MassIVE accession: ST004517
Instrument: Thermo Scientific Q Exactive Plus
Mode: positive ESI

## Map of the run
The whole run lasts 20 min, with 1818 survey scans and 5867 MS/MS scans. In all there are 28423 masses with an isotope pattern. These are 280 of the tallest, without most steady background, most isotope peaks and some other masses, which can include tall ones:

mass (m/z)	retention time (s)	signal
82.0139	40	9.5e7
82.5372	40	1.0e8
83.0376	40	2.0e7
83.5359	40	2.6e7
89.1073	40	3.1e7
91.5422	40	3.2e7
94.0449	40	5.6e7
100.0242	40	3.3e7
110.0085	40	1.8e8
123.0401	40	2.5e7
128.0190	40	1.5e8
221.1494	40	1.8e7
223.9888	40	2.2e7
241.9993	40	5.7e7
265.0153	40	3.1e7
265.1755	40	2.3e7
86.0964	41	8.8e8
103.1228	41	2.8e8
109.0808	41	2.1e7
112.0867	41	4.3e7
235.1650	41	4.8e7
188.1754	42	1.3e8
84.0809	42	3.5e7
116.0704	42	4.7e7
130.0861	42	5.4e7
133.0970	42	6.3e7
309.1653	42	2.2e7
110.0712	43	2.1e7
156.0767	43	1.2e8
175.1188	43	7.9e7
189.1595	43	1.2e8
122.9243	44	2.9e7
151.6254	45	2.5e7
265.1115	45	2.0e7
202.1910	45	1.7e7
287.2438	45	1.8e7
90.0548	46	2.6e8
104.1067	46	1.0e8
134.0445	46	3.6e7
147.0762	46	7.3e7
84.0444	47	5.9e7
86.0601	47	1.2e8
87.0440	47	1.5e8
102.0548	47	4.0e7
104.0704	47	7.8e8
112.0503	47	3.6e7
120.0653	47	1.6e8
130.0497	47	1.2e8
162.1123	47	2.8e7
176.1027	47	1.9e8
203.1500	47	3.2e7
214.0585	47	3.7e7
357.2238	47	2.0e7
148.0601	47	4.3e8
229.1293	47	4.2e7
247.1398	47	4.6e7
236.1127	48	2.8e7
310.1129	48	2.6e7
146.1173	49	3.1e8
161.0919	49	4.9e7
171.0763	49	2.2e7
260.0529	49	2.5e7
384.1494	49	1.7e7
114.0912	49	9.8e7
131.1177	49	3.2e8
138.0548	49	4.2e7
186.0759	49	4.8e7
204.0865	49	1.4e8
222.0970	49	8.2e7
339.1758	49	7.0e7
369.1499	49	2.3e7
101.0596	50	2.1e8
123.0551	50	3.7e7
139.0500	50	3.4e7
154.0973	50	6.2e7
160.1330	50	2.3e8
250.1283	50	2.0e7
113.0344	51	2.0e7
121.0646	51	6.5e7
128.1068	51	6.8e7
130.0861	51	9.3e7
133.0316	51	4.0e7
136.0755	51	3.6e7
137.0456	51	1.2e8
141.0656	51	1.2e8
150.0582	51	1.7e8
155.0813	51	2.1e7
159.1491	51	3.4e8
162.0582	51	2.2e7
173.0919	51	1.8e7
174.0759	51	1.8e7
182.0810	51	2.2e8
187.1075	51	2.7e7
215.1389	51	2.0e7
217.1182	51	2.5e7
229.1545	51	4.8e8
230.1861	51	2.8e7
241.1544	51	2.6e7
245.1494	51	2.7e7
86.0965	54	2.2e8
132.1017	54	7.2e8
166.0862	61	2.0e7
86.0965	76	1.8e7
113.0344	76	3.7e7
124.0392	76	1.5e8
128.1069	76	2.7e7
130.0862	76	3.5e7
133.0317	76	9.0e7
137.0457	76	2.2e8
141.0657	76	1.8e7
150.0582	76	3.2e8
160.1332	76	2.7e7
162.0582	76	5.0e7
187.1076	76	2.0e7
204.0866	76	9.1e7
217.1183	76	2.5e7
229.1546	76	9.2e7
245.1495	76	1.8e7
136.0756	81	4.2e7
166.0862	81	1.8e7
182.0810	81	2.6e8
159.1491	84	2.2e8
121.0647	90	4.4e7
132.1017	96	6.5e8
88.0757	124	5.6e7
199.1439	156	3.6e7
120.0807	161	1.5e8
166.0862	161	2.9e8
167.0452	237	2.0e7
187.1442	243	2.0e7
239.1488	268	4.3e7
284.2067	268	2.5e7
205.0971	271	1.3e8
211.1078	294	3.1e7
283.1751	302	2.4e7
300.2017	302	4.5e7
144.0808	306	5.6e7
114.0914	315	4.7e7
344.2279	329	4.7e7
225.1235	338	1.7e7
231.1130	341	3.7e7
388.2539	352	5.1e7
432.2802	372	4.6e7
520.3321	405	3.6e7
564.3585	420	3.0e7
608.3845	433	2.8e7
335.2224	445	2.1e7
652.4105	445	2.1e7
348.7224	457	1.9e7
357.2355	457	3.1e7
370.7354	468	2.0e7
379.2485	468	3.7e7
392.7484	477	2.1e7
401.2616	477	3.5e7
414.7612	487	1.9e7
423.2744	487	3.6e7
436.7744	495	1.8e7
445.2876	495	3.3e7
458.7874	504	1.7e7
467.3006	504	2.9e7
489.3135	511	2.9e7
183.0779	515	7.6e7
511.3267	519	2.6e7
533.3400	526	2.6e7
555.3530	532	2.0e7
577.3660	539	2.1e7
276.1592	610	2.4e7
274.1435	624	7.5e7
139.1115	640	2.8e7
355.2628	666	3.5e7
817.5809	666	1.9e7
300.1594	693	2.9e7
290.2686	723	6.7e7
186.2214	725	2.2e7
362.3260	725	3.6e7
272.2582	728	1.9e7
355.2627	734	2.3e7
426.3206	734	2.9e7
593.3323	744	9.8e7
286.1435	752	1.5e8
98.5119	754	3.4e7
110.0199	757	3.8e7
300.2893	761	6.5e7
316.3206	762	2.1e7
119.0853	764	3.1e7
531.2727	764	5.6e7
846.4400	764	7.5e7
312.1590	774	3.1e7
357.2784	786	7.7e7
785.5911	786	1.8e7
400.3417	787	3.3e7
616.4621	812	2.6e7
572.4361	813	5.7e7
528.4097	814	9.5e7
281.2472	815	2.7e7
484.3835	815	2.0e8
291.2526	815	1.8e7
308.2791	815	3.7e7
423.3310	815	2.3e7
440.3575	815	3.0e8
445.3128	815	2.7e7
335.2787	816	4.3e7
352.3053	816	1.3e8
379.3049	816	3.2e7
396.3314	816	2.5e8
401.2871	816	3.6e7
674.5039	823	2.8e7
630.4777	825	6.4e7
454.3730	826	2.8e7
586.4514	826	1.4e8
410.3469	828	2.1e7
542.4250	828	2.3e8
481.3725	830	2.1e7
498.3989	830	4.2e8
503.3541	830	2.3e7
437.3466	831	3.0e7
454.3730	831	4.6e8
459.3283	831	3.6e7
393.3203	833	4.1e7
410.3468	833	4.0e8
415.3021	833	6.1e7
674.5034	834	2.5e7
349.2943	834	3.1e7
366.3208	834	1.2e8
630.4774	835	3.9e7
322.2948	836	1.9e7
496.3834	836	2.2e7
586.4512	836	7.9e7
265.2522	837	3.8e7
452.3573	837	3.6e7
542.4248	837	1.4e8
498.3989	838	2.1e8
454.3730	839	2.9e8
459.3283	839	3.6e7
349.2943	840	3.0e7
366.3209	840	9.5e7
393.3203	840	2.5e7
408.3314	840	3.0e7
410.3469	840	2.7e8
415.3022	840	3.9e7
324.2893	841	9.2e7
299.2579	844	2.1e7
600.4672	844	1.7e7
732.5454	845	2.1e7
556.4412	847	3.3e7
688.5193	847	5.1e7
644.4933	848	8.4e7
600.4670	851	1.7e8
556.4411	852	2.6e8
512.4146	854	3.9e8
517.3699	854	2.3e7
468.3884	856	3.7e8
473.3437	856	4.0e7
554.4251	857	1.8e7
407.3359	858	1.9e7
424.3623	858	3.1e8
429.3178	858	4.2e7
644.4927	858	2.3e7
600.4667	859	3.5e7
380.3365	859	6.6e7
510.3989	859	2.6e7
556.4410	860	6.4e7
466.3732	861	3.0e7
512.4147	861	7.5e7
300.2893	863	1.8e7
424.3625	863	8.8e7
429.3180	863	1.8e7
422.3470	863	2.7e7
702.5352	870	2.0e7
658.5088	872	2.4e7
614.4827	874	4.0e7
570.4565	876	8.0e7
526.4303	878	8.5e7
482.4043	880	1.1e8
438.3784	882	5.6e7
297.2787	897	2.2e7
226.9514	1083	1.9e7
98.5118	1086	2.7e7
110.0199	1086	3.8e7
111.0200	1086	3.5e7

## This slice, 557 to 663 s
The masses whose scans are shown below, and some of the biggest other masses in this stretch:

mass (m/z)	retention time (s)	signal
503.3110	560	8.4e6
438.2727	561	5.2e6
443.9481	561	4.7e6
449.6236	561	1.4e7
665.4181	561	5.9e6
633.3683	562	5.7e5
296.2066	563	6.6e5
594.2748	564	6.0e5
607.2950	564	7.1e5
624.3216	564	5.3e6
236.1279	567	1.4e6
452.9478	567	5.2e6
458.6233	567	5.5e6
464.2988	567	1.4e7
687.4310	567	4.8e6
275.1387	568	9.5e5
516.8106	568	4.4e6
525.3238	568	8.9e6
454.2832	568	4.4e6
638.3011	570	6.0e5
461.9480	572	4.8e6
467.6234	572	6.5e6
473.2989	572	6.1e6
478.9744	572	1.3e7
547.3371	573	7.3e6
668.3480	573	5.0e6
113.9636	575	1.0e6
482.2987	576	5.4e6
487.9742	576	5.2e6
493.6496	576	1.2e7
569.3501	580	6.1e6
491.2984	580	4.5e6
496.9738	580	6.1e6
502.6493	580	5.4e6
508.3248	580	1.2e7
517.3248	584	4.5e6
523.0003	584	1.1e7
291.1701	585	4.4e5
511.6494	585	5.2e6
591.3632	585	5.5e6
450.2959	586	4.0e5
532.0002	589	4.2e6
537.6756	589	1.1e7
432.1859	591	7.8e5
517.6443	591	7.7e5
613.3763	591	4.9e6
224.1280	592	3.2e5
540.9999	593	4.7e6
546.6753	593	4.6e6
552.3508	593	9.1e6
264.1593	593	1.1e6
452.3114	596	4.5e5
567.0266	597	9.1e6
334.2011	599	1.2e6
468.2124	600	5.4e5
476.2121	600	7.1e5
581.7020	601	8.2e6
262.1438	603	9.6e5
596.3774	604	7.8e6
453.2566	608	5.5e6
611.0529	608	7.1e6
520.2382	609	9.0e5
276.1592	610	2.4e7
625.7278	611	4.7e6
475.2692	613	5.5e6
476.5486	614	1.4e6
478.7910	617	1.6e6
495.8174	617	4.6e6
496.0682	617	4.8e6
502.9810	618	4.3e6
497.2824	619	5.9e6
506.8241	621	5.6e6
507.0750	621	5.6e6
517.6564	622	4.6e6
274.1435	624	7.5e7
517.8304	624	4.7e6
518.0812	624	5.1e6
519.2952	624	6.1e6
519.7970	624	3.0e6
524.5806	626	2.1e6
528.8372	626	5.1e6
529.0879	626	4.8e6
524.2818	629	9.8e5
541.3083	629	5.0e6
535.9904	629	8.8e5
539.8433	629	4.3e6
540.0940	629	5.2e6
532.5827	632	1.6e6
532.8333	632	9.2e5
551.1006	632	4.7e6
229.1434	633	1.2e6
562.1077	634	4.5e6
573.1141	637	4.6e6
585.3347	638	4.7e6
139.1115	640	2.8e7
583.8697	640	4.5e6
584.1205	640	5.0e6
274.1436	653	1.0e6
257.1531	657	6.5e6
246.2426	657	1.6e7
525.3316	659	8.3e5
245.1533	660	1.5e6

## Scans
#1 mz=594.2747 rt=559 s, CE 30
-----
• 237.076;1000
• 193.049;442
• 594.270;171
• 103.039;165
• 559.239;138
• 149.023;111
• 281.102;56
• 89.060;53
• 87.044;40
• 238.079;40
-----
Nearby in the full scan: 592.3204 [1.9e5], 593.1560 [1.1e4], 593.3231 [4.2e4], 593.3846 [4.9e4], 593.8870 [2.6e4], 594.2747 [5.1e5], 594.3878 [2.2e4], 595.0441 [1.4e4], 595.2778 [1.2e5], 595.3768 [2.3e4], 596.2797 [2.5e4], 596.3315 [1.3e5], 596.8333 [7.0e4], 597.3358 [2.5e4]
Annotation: Ion C26H44NO14+, likely [M+NH4]+ of C26H40O14; structure open. Class: Benzene and substituted derivatives.
Fragment ions:
594.270: C26H44NO14+ precursor
559.239: C26H39O13+ (H2O + NH3 lost)
281.102: C14H17O6+
237.076: C12H13O5+
193.049: C10H9O4+
149.023: C8H5O3+
103.039: C4H7O3+
89.060: C4H9O2+
87.044: C4H7O2+

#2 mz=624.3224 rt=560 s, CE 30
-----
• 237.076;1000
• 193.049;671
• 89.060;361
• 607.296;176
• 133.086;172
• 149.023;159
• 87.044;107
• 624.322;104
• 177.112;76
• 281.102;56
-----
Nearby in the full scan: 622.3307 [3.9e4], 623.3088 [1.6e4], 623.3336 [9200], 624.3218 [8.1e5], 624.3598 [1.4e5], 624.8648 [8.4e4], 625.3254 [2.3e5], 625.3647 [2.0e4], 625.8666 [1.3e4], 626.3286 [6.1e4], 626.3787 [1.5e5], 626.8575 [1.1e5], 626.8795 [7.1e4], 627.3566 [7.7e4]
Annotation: [M+NH4]+ of C28H46O14; a weak lead is O=C(OCCOCCOCCOCCOCCO)c1ccc(C(=O)OCCOCCOCCOCCOCCO)cc1 or something close to it. Class: Benzene and substituted derivatives.
Chance of each structure for C28H46O14 [M+NH4]+:
O=C(OCCOCCOCCOCCOCCO)c1ccc(C(=O)OCCOCCOCCOCCOCCO)cc1, p=0.33
O=C(OCCOCCOCCOCCOCCO)c1ccccc1C(=O)OCCOCCOCCOCCOCCO (in silico), p=0.04
none of these, p=0.63
Fragment ions:
624.322: C28H50NO14+ precursor
607.296: C28H47O14+ (NH3 lost)
281.102: C14H17O6+
237.076: C12H13O5+
193.049: C10H9O4+
177.112: C8H17O4+
149.023: C8H5O3+
133.086: C6H13O3+
89.060: C4H9O2+
87.044: C4H7O2+

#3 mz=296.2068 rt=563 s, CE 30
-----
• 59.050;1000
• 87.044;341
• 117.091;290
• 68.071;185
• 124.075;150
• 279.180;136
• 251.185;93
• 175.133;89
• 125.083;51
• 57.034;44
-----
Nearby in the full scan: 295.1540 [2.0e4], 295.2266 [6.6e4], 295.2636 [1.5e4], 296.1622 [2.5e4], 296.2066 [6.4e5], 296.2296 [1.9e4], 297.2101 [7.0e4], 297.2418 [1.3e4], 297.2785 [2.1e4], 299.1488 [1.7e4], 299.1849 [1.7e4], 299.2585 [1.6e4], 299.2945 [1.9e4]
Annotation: Ion C13H30NO6+, likely [M+NH4]+ of C13H26O6; structure open.
Chance of each structure for C13H26O6 [M+NH4]+:
CC(COC(C)COC(C)COC(C)CO)OC=O (in silico), p=0.07
O=COCCCOCCCOCCCOCCCO (in silico), p=0.05
CC(O)COC(C)COC(C)COC(C)COC=O (in silico), p=0.05
none of these, p=0.83
Fragment ions:
279.180: C13H27O6+ (NH3 lost)
251.185: C12H27O5+ (CH3NO lost)
175.133: C9H19O3+
117.091: C6H13O2+
87.044: C4H7O2+
59.050: C3H7O+
57.034: C3H5O+

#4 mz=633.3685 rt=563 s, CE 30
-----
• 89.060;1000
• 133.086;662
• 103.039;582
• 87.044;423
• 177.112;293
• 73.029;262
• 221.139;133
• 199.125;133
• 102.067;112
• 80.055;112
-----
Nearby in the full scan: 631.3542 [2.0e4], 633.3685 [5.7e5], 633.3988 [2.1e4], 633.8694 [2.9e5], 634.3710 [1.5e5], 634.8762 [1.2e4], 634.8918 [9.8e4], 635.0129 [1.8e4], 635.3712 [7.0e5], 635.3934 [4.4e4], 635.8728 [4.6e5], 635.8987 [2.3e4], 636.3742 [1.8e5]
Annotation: Ion C28H57O15+, likely [M+H]+ of C28H56O15; structure open.
Chance of each structure for C28H56O15 [M+H]+:
COC(=O)CCOCCOCCOCCOCCOCCOCCOCCOCCOCCOCCOCCOCCO, p=0.20
none of these, p=0.80
Fragment ions:
221.139: C10H21O5+
177.112: C8H17O4+
133.086: C6H13O3+
103.039: C4H7O3+
89.060: C4H9O2+
87.044: C4H7O2+
73.029: C3H5O2+

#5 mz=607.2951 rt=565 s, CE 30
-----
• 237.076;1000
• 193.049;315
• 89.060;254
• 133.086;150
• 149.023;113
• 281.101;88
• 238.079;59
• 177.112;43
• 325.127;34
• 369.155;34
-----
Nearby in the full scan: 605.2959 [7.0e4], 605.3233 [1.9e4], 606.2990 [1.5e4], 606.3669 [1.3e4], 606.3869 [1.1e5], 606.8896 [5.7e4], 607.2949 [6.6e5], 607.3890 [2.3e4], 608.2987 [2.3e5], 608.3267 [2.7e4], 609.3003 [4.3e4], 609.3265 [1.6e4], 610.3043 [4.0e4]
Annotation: Comes out with scan 2, and the two masses fit one molecule, C28H46O14, as [M+NH4]+ there and [M+H]+ here. That would make the ion C28H47O14+.
Fragment ions:
281.101: C14H17O6+
237.076: C12H13O5+
193.049: C10H9O4+
177.112: C8H17O4+
149.023: C8H5O3+
133.086: C6H13O3+
89.060: C4H9O2+

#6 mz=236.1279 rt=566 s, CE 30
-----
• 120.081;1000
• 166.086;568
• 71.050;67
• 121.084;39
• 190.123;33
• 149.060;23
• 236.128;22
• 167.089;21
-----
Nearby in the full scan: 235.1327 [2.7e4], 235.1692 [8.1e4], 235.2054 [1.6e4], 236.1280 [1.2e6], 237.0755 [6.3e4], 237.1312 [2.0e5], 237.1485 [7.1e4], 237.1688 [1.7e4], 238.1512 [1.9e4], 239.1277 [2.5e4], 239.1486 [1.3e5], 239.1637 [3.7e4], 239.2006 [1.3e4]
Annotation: Phe-C4:0, C13H17NO3, [M+H]+, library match (level 2). SMILES CCCC(=O)NC(Cc1ccccc1)C(=O)O Regioisomers cannot be ruled out by MS2.
Fragment ions:
236.128: C13H18NO3+ precursor
190.123: C12H16NO+ (CH2O2 lost)
166.086: C9H12NO2+ (*NC(Cc1ccccc1)C(=O)O)
149.060: C9H9O2+ (*C(Cc1ccccc1)C(=O)O)
120.081: C8H10N+ phenylalanine immonium
71.050: C4H7O+ (*C(=O)CCC)

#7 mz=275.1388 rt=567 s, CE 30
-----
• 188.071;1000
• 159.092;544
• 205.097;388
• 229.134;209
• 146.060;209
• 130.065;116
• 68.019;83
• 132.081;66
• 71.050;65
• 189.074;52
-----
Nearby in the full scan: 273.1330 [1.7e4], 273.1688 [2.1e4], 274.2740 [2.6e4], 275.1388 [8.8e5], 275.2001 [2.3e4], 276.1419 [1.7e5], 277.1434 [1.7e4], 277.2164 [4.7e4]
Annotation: Ion C15H19N2O3+, likely [M+H]+ of C15H18N2O3; structure open. Class: Carboxylic acids and derivatives.
Chance of each structure for C15H18N2O3 [M+H]+:
3-(1H-indol-3-yl)-2-(2-methylpropanamido)propanoic acid, CC(C)C(=O)NC(Cc1c[nH]c2ccccc12)C(=O)O, p=0.07
C4:0 N-Acyl Tryptophan, CCCC(=O)NC(Cc1c[nH]c2ccccc12)C(=O)O (in silico), p=0.05
none of these, p=0.88
Fragment ions:
229.134: C14H17N2O+ (CH2O2 lost)
205.097: C11H13N2O2+ (C4H6O lost)
188.071: C11H10NO2+ (C4H9NO lost)
159.092: C10H11N2+
146.060: C9H8NO+
132.081: C9H10N+
130.065: C9H8N+
71.050: C4H7O+

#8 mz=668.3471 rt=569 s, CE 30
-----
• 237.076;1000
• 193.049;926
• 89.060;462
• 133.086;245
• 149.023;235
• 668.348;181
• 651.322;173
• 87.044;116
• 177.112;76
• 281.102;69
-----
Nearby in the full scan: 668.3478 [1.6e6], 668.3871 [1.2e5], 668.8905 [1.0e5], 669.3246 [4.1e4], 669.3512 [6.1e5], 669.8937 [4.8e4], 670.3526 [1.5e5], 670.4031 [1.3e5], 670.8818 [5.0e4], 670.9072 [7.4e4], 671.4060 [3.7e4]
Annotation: Ion C30H54NO15+, likely [M+NH4]+ of C30H50O15; structure open. Class: Benzene and substituted derivatives.
Fragment ions:
668.348: C30H54NO15+ precursor
651.322: C30H51O15+ (NH3 lost)
281.102: C14H17O6+
237.076: C12H13O5+
193.049: C10H9O4+
177.112: C8H17O4+
149.023: C8H5O3+
133.086: C6H13O3+
89.060: C4H9O2+
87.044: C4H7O2+

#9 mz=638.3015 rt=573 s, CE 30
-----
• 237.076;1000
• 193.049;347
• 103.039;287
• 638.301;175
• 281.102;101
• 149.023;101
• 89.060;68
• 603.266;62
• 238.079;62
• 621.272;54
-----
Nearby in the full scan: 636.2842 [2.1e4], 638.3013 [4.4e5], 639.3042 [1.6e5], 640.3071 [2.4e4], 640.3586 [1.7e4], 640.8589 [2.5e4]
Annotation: Ion C28H48NO15+, likely [M+NH4]+ of C28H44O15; structure open. Class: Benzene and substituted derivatives.
Fragment ions:
638.301: C28H48NO15+ precursor
603.266: C28H43O14+ (H2O + NH3 lost)
281.102: C14H17O6+
237.076: C12H13O5+
193.049: C10H9O4+
149.023: C8H5O3+
103.039: C4H7O3+
89.060: C4H9O2+

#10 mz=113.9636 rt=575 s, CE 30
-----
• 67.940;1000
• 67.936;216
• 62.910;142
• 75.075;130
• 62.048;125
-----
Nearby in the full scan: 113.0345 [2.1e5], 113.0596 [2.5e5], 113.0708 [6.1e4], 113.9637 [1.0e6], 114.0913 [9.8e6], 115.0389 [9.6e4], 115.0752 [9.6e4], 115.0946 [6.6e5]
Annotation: Reads as inorganic or metal-containing ion. The spectrum may be mixed.

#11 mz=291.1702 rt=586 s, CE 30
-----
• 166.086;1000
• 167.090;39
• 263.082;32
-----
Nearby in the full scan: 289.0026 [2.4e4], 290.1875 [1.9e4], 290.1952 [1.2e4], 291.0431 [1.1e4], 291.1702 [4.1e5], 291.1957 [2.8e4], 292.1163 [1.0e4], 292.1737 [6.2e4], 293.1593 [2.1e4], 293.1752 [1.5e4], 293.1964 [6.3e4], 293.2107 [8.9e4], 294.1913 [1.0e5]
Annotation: Candidate ion formulas, none certain: C16H23N2O3+, score 0.82. The first would be C16H22N2O3 as [M+H]+.

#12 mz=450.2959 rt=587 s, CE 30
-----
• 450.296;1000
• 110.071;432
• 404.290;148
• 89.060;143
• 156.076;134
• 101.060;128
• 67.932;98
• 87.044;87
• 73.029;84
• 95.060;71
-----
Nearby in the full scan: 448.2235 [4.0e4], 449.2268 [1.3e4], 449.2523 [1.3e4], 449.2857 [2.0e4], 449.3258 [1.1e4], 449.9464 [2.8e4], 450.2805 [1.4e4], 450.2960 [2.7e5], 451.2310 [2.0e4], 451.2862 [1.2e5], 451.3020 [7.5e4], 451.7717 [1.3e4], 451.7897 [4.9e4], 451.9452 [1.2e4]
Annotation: Tentative composition C24H40N3O5+. Class: Carboxylic acids and derivatives.
Fragment ions:
450.296: C24H40N3O5+ precursor
404.290: C23H38N3O3+ (CH2O2 lost)
156.076: C6H10N3O2+
110.071: C5H8N3+
101.060: C5H9O2+
95.060: C5H7N2+
87.044: C4H7O2+
73.029: C3H5O2+

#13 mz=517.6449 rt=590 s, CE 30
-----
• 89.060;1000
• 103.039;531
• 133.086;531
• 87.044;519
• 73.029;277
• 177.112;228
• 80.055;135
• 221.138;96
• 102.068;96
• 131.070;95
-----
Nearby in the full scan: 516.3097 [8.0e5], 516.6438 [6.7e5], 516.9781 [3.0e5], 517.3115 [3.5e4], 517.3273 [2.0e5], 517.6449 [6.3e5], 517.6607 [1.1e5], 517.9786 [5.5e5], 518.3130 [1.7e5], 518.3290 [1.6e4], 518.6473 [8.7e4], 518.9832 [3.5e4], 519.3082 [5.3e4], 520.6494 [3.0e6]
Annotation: By mass alone: 133.086 C6H13O3+, 131.070 C6H11O3+, 103.039 C4H7O3+, 89.060 C4H9O2+, 87.044 C4H7O2+, 73.029 C3H5O2+. Possible markers: 133.086 (polyethylene glycol unit), 89.060 (polyethylene glycol unit). The spectrum may be mixed.

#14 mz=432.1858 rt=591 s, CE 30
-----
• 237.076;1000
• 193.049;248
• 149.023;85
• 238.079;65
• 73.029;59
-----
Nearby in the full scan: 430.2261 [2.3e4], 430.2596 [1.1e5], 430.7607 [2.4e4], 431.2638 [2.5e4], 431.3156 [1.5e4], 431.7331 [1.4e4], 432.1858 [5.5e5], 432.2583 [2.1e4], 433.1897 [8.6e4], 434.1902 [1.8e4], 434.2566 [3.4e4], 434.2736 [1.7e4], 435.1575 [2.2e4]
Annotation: Ion C19H30NO10+, likely [M+NH4]+ of C19H26O10; structure open. Class: Benzene and substituted derivatives.
Fragment ions:
237.076: C12H13O5+
193.049: C10H9O4+
149.023: C8H5O3+
73.029: C3H5O2+

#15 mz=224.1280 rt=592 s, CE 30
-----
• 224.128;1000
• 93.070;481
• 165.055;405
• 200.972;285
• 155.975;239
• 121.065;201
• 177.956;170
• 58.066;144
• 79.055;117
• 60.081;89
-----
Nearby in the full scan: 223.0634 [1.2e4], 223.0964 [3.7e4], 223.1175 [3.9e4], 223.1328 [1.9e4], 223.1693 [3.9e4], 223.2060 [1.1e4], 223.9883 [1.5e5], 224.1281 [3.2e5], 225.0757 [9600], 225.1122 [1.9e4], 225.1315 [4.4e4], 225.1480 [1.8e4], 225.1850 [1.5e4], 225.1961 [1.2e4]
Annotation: Tentative composition C12H18NO3+.
Fragment ions:
224.128: C12H18NO3+ precursor
165.055: C9H9O3+ (C3H9N lost)
121.065: C8H9O+
93.070: C7H9+
79.055: C6H7+
60.081: C3H10N+
58.066: C3H8N+

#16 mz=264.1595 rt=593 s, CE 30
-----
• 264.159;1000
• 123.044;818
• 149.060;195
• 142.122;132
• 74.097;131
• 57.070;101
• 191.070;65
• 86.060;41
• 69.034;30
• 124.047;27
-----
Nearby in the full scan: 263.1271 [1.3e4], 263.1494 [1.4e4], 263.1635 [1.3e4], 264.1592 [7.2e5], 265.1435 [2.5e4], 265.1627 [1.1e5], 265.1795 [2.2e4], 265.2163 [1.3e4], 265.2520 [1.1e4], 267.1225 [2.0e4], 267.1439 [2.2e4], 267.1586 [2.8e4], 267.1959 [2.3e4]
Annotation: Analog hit: 4,5-Dihydropiperlonguminine | CC(C)CNC(=O)C=CCCc1ccc2c(c1)OCO2 | [M+H]+ | delta -12.0000 | -C. That gives C15H21NO3 ([M+H]+). The link is tentative.
Fragment ions:
264.159: C15H22NO3+ precursor
191.070: C11H11O3+ (C4H11N lost)
149.060: C9H9O2+
142.122: C8H16NO+
123.044: C7H7O2+
74.097: C4H12N+
57.070: C4H9+

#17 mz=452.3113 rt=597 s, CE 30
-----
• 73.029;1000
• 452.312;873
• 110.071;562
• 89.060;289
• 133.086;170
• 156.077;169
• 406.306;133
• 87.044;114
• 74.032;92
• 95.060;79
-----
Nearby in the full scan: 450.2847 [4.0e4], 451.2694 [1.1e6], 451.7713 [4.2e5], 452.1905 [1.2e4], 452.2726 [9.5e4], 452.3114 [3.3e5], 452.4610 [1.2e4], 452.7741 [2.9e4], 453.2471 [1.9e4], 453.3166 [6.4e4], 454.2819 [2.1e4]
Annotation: Ion C24H42N3O5+, likely [M+H]+ of C24H41N3O5; structure open. Class: Carboxylic acids and derivatives.
Chance of each structure for C24H41N3O5 [M+H]+:
O=C(O)CCCCCCCCCCCCCCCCC(=O)NC(Cc1cnc[nH]1)C(=O)O (in silico), p=0.22
none of these, p=0.78
Fragment ions:
452.312: C24H42N3O5+ precursor
406.306: C23H40N3O3+ (CH2O2 lost)
156.077: C6H10N3O2+
110.071: C5H8N3+
95.060: C5H7N2+
87.044: C4H7O2+
73.029: C3H5O2+

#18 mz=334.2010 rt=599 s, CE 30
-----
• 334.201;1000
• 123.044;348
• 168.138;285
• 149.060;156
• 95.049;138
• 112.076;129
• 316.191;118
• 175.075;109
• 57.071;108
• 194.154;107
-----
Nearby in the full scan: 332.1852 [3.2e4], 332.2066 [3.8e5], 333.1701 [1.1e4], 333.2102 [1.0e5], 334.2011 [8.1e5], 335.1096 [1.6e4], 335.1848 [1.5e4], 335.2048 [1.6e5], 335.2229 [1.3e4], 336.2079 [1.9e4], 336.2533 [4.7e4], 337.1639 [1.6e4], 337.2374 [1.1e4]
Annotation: Ion C19H28NO4+, likely [M+H]+ of C19H27NO4; structure open. Class: Phenols.
Chance of each structure for C19H27NO4 [M+H]+:
CC(C)CNC(=O)C=CC=CCC(O)CCc1ccc(O)c(O)c1 (in silico), p=0.17
none of these, p=0.83
Fragment ions:
334.201: C19H28NO4+ precursor
316.191: C19H26NO3+ (H2O lost)
194.154: C12H20NO+
175.075: C11H11O2+
168.138: C10H18NO+
149.060: C9H9O2+
123.044: C7H7O2+
112.076: C6H10NO+
95.049: C6H7O+
57.071: C4H9+

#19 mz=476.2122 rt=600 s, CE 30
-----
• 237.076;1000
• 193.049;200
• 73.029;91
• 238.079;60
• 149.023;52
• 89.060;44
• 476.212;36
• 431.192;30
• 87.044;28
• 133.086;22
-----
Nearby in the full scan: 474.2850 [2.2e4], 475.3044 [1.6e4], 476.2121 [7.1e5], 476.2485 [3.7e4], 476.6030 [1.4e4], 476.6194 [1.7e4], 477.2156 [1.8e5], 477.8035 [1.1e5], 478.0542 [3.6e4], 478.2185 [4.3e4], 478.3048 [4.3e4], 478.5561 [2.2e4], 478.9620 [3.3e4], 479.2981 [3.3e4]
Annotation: Ion C21H34NO11+, likely [M+NH4]+ of C21H30O11; structure open.
Fragment ions:
476.212: C21H34NO11+ precursor
237.076: C12H13O5+
193.049: C10H9O4+
149.023: C8H5O3+
89.060: C4H9O2+
73.029: C3H5O2+

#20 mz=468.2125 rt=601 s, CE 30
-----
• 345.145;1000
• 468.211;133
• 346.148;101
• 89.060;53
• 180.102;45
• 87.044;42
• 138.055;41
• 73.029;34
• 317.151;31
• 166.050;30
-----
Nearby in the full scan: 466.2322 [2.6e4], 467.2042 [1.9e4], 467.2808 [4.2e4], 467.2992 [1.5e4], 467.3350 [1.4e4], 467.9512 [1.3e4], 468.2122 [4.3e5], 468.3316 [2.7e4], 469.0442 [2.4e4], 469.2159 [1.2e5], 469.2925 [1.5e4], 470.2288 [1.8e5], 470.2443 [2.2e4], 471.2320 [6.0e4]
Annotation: Tentative composition C25H30N3O6+.
Fragment ions:
468.211: C25H30N3O6+ precursor
345.145: C18H21N2O5+
180.102: C10H14NO2+
138.055: C7H8NO2+
87.044: C4H7O2+

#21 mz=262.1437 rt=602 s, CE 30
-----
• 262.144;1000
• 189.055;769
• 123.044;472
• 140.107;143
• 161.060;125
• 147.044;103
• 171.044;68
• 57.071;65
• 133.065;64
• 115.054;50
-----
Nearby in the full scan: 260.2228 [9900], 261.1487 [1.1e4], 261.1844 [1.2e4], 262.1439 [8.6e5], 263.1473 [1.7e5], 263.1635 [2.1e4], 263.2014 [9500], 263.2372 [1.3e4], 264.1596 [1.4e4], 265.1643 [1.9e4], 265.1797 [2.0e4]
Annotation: Ion C15H20NO3+, likely [M+H]+ of C15H19NO3; structure open. Class: Phenols.
Chance of each structure for C15H19NO3 [M+H]+:
CC(C)CNC(=O)C=CC=Cc1ccc(O)c(O)c1 (in silico), p=0.20
none of these, p=0.80
Fragment ions:
262.144: C15H20NO3+ precursor
189.055: C11H9O3+ (C4H11N lost)
161.060: C10H9O2+
147.044: C9H7O2+
140.107: C8H14NO+
133.065: C9H9O+
123.044: C7H7O2+
115.054: C9H7+
57.071: C4H9+

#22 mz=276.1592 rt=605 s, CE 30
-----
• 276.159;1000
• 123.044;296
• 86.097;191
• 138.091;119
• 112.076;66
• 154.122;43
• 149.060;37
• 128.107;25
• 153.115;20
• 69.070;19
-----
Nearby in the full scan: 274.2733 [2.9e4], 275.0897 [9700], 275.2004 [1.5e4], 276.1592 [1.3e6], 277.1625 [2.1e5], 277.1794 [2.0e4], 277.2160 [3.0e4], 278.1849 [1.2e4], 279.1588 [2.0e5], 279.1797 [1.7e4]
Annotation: Level 3: related to the [M+H]+ ion of Piperanine, O=C(C=CCCc1ccc2c(c1)OCO2)N1CCCCC1, with -C (-12.0000 Da). So [M+H]+ of C16H21NO3.
Fragment ions:
276.159: C16H22NO3+ precursor
154.122: C9H16NO+
149.060: C9H9O2+
138.091: C8H12NO+
128.107: C7H14NO+
123.044: C7H7O2+
112.076: C6H10NO+
86.097: C5H12N+
69.070: C5H9+

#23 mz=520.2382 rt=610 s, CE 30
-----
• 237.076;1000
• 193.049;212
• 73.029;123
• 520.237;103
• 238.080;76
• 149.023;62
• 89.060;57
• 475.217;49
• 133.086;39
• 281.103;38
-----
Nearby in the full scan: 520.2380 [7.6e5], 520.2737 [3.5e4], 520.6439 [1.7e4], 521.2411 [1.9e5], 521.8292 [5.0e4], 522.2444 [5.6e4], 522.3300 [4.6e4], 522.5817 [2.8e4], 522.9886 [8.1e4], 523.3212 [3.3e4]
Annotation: By mass alone: 89.060 C4H9O2+, 73.029 C3H5O2+.

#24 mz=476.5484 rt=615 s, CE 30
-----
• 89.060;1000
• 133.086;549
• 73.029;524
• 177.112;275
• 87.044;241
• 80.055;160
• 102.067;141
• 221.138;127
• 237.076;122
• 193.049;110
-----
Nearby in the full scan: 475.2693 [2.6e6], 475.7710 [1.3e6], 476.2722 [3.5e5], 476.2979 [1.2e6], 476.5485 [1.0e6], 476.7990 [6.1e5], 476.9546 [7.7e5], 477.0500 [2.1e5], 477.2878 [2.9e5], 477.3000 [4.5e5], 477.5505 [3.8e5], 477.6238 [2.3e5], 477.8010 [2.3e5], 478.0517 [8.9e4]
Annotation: By mass alone: 133.086 C6H13O3+, 89.060 C4H9O2+, 87.044 C4H7O2+, 73.029 C3H5O2+. Possible markers: 133.086 (polyethylene glycol unit), 89.060 (polyethylene glycol unit). The spectrum may be mixed.

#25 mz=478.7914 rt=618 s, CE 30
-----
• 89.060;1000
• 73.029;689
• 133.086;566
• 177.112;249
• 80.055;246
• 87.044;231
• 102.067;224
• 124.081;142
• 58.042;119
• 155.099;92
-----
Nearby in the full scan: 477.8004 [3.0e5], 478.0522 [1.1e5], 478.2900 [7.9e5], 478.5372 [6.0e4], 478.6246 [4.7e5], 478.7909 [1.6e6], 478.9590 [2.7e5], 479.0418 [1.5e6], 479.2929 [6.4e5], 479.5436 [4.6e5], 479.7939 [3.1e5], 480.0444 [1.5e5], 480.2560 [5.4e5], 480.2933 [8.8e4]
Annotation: By mass alone: 133.086 C6H13O3+, 89.060 C4H9O2+, 87.044 C4H7O2+, 73.029 C3H5O2+. Possible markers: 133.086 (polyethylene glycol unit), 89.060 (polyethylene glycol unit). The spectrum may be mixed.

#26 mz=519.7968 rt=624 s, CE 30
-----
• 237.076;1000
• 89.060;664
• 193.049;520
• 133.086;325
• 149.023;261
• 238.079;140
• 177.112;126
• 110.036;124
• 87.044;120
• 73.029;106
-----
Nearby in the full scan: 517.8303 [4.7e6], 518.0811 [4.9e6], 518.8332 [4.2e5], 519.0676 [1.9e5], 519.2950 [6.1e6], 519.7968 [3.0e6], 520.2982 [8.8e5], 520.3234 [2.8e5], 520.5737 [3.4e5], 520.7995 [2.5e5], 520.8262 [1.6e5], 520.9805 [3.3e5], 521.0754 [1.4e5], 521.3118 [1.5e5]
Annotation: By mass alone: 133.086 C6H13O3+, 89.060 C4H9O2+, 87.044 C4H7O2+, 73.029 C3H5O2+. Possible markers: 133.086 (polyethylene glycol unit), 89.060 (polyethylene glycol unit). The spectrum may be mixed.

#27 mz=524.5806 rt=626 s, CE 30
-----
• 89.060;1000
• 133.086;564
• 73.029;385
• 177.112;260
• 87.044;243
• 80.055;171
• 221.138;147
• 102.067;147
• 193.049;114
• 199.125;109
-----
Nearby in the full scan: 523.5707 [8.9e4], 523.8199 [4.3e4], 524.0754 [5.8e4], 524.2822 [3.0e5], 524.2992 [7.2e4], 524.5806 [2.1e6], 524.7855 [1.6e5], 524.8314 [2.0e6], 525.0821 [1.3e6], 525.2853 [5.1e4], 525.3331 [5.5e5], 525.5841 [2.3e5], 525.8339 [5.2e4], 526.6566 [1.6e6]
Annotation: By mass alone: 133.086 C6H13O3+, 89.060 C4H9O2+, 87.044 C4H7O2+, 73.029 C3H5O2+. Possible markers: 133.086 (polyethylene glycol unit), 89.060 (polyethylene glycol unit). The spectrum may be mixed.

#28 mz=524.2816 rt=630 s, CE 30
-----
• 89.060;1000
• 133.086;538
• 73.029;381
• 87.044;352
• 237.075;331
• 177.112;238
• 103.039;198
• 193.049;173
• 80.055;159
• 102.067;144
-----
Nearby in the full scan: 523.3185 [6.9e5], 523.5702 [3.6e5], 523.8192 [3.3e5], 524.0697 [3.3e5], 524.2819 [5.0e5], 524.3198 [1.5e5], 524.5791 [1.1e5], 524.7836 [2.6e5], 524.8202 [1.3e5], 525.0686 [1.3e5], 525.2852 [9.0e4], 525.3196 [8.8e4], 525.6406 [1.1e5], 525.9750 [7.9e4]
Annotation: By mass alone: 133.086 C6H13O3+, 103.039 C4H7O3+, 89.060 C4H9O2+, 87.044 C4H7O2+, 73.029 C3H5O2+. Possible markers: 133.086 (polyethylene glycol unit), 89.060 (polyethylene glycol unit). The spectrum may be mixed.

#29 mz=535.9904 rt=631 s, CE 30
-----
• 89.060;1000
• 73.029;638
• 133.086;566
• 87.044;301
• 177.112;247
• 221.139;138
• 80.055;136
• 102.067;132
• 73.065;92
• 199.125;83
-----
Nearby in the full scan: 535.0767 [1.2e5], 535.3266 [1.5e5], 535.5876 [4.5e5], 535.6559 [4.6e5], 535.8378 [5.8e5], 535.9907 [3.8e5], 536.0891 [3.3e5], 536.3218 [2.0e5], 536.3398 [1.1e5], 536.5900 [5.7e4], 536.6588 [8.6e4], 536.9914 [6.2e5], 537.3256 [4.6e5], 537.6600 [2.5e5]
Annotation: By mass alone: 133.086 C6H13O3+, 89.060 C4H9O2+, 87.044 C4H7O2+, 73.065 C4H9O+, 73.029 C3H5O2+. Possible markers: 133.086 (polyethylene glycol unit), 89.060 (polyethylene glycol unit). The spectrum may be mixed.

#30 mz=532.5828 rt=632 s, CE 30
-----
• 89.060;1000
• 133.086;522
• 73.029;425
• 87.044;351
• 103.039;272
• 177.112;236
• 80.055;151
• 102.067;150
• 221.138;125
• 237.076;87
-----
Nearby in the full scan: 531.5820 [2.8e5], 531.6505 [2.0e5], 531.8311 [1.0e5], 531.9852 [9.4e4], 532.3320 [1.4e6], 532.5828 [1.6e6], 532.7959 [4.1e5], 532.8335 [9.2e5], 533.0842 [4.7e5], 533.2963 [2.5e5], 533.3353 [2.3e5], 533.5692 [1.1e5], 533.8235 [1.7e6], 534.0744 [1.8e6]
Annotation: By mass alone: 133.086 C6H13O3+, 103.039 C4H7O3+, 89.060 C4H9O2+, 87.044 C4H7O2+, 73.029 C3H5O2+. Possible markers: 133.086 (polyethylene glycol unit), 89.060 (polyethylene glycol unit). The spectrum may be mixed.

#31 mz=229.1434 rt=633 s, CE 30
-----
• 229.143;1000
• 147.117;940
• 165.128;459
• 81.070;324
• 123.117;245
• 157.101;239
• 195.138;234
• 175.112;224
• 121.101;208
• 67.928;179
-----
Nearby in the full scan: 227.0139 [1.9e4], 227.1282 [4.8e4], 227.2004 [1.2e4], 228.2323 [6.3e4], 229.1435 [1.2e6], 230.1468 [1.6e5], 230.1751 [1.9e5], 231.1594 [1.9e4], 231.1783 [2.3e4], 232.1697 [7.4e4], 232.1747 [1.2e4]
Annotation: Likely the lipid FA 12:2;O2 (C12H20O4, [M+H]+).
Fragment ions:
229.143: C12H21O4+ precursor
175.112: C12H15O+ (3 H2O lost)
165.128: C11H17O+ (CH2O2 + H2O lost)
157.101: C12H13+
147.117: C11H15+
123.117: C9H15+
121.101: C9H13+
81.070: C6H9+

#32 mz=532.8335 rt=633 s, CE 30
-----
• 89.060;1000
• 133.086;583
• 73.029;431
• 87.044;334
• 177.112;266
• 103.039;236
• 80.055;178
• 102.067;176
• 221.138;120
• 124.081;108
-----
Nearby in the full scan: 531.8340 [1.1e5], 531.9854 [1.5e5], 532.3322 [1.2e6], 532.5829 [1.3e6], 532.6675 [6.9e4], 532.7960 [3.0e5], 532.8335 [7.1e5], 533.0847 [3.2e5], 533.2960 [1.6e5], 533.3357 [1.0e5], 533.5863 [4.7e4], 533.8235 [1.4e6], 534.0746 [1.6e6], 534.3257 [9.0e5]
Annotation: By mass alone: 133.086 C6H13O3+, 103.039 C4H7O3+, 89.060 C4H9O2+, 87.044 C4H7O2+, 73.029 C3H5O2+. Possible markers: 133.086 (polyethylene glycol unit), 89.060 (polyethylene glycol unit). The spectrum may be mixed.

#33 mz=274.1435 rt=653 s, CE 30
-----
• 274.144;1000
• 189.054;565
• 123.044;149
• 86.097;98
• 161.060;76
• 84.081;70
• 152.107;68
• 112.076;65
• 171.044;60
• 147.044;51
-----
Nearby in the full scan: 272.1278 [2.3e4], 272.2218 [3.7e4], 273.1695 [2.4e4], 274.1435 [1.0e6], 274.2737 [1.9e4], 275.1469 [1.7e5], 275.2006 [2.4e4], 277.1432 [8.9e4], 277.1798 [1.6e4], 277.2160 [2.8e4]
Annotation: [M+H]+ of C16H19NO3; best candidate, uncertain: O=C(C=CC=Cc1ccc(O)c(O)c1)N1CCCCC1. Class: Piperidines.
Chance of each structure for C16H19NO3 [M+H]+:
O=C(C=CC=Cc1ccc(O)c(O)c1)N1CCCCC1, p=0.66
none of these, p=0.34
Fragment ions:
274.144: C16H20NO3+ precursor
189.054: C11H9O3+ (C5H11N lost)
171.044: C11H7O2+
161.060: C10H9O2+
152.107: C9H14NO+
147.044: C9H7O2+
123.044: C7H7O2+
112.076: C6H10NO+
86.097: C5H12N+
84.081: C5H10N+

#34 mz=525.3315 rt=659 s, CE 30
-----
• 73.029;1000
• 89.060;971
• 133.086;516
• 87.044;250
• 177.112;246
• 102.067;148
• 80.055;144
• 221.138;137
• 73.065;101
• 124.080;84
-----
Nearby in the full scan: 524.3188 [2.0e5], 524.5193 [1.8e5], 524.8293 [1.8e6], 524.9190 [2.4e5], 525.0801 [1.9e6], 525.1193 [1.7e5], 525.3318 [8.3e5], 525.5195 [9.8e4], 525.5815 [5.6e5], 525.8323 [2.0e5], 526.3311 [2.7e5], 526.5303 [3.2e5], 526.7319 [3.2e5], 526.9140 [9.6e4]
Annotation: By mass alone: 133.086 C6H13O3+, 89.060 C4H9O2+, 87.044 C4H7O2+, 73.065 C4H9O+, 73.029 C3H5O2+. Possible markers: 133.086 (polyethylene glycol unit), 89.060 (polyethylene glycol unit). Candidate ion formulas, none certain: C29H50O6P+, score 0.19. The spectrum may be mixed.

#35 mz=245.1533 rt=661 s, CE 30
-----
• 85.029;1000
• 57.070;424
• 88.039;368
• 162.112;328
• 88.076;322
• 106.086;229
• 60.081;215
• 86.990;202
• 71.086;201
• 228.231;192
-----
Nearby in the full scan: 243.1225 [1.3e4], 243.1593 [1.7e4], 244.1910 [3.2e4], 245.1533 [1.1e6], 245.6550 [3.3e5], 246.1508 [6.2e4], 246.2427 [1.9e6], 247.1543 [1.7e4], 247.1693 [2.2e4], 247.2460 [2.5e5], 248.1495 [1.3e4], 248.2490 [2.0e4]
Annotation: By mass alone: 85.029 C4H5O2+, 71.086 C5H11+, 60.081 C3H10N+, 57.070 C4H9+. Possible markers: 85.029 (the acylcarnitine marker).

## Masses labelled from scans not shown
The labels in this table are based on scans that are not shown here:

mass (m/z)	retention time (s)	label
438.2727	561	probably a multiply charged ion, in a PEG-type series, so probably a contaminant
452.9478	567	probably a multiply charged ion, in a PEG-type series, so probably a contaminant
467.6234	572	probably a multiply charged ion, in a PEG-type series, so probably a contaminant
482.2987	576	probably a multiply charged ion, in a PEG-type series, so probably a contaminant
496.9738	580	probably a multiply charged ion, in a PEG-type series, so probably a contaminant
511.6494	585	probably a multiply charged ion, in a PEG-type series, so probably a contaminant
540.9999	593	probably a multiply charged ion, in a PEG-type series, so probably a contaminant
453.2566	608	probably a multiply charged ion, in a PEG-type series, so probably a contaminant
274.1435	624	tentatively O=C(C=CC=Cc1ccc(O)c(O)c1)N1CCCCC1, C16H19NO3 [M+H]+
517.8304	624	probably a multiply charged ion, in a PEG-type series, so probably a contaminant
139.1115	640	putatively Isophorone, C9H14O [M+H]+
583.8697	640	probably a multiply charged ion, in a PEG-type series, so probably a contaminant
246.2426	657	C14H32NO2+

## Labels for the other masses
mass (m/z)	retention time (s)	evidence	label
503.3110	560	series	probably an ethoxylated polymer, one of a series with steps of C2H4O
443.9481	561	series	probably an ethoxylated polymer, one of a series with steps of C2H4O
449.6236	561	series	probably an ethoxylated polymer, one of a series with steps of C2H4O
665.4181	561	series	probably an ethoxylated polymer, one of a series with steps of C2H4O
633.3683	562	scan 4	probably C28H56O15 [M+H]+
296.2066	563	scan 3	probably C13H26O6 [M+NH4]+
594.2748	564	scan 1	probably C26H40O14 [M+NH4]+
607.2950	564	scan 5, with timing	probably [M+H]+ of the molecule that gives 624.3216 (C28H46O14), usually a lab contaminant
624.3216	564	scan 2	tentatively O=C(OCCOCCOCCOCCOCCO)c1ccc(C(=O)OCCOCCOCCOCCOCCO)cc1 or an isomer, C28H46O14 [M+NH4]+, usually a lab contaminant
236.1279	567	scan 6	putatively Phe-C4:0, C13H17NO3 [M+H]+
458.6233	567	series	probably an ethoxylated polymer, one of a series with steps of C2H4O
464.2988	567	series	probably an ethoxylated polymer, one of a series with steps of C2H4O
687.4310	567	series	probably an ethoxylated polymer, one of a series with steps of C2H4O
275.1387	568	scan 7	probably C15H18N2O3 [M+H]+
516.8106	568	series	probably an ethoxylated polymer, one of a series with steps of C2H4O
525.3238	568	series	probably an ethoxylated polymer, one of a series with steps of C2H4O
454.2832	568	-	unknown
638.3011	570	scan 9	probably C28H44O15 [M+NH4]+
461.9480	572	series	probably an ethoxylated polymer, one of a series with steps of C2H4O
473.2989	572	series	probably an ethoxylated polymer, one of a series with steps of C2H4O
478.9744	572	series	probably an ethoxylated polymer, one of a series with steps of C2H4O
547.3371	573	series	probably an ethoxylated polymer, one of a series with steps of C2H4O
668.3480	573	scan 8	probably C30H50O15 [M+NH4]+, in a PEG-type series, so probably a contaminant
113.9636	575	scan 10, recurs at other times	probably an inorganic or metal-containing ion (perhaps background, or a peak's tail)
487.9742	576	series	probably an ethoxylated polymer, one of a series with steps of C2H4O
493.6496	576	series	probably an ethoxylated polymer, one of a series with steps of C2H4O
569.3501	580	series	probably an ethoxylated polymer, one of a series with steps of C2H4O
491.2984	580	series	probably an ethoxylated polymer, one of a series with steps of C2H4O
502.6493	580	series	probably an ethoxylated polymer, one of a series with steps of C2H4O
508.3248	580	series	probably an ethoxylated polymer, one of a series with steps of C2H4O
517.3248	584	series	probably an ethoxylated polymer, one of a series with steps of C2H4O
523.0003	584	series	probably an ethoxylated polymer, one of a series with steps of C2H4O
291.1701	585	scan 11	unknown
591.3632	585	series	probably an ethoxylated polymer, one of a series with steps of C2H4O
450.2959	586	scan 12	tentatively C24H40N3O5+
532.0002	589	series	probably an ethoxylated polymer, one of a series with steps of C2H4O
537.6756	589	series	probably an ethoxylated polymer, one of a series with steps of C2H4O
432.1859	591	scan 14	probably C19H26O10 [M+NH4]+
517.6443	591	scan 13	unknown
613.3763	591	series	probably an ethoxylated polymer, one of a series with steps of C2H4O
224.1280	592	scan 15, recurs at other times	tentatively C12H18NO3+ (perhaps background, or a peak's tail)
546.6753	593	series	probably an ethoxylated polymer, one of a series with steps of C2H4O
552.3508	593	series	probably an ethoxylated polymer, one of a series with steps of C2H4O
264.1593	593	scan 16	probably C15H21NO3 [M+H]+
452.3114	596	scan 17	probably C24H41N3O5 [M+H]+
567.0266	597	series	probably an ethoxylated polymer, one of a series with steps of C2H4O
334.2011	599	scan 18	probably C19H27NO4 [M+H]+
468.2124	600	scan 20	tentatively C25H30N3O6+
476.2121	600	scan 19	probably C21H30O11 [M+NH4]+
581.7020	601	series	probably an ethoxylated polymer, one of a series with steps of C2H4O
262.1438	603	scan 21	probably C15H19NO3 [M+H]+
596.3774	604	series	probably an ethoxylated polymer, one of a series with steps of C2H4O
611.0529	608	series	probably an ethoxylated polymer, one of a series with steps of C2H4O
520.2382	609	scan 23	unknown
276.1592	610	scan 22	probably C16H21NO3 [M+H]+
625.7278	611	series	probably an ethoxylated polymer, one of a series with steps of C2H4O
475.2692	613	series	probably an ethoxylated polymer, one of a series with steps of C2H4O
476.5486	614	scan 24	unknown
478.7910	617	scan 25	unknown
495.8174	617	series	probably an ethoxylated polymer, one of a series with steps of C2H4O
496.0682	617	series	probably an ethoxylated polymer, one of a series with steps of C2H4O
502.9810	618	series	probably an ethoxylated polymer, one of a series with steps of C2H4O
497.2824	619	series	probably an ethoxylated polymer, one of a series with steps of C2H4O
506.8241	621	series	probably an ethoxylated polymer, one of a series with steps of C2H4O
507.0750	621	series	probably an ethoxylated polymer, one of a series with steps of C2H4O
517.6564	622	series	probably an ethoxylated polymer, one of a series with steps of C2H4O
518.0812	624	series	probably an ethoxylated polymer, one of a series with steps of C2H4O
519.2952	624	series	probably an ethoxylated polymer, one of a series with steps of C2H4O
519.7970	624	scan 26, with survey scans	probably an isotope peak of 519.2952
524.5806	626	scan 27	unknown
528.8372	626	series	probably an ethoxylated polymer, one of a series with steps of C2H4O
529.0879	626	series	probably an ethoxylated polymer, one of a series with steps of C2H4O
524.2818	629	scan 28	unknown
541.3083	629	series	probably an ethoxylated polymer, one of a series with steps of C2H4O
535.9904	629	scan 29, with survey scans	probably an isotope peak of 535.6558
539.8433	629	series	probably an ethoxylated polymer, one of a series with steps of C2H4O
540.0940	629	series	probably an ethoxylated polymer, one of a series with steps of C2H4O
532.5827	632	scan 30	unknown
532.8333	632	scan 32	unknown
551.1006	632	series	probably an ethoxylated polymer, one of a series with steps of C2H4O
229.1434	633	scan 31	likely FA 12:2;O2, C12H20O4 [M+H]+
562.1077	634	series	probably an ethoxylated polymer, one of a series with steps of C2H4O
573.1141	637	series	probably an ethoxylated polymer, one of a series with steps of C2H4O
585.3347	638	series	probably an ethoxylated polymer, one of a series with steps of C2H4O
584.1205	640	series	probably an ethoxylated polymer, one of a series with steps of C2H4O
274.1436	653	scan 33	tentatively O=C(C=CC=Cc1ccc(O)c(O)c1)N1CCCCC1, C16H19NO3 [M+H]+
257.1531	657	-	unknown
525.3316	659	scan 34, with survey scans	probably an isotope peak of 524.8293
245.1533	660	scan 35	unknown

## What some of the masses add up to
- At 564 s, 2 masses probably come from one molecule, tentatively O=C(OCCOCCOCCOCCOCCO)c1ccc(C(=O)OCCOCCOCCOCCOCCO)cc1 or an isomer (C28H46O14), usually a lab contaminant: 624.3216 [M+NH4]+ and 607.2950 [M+H]+.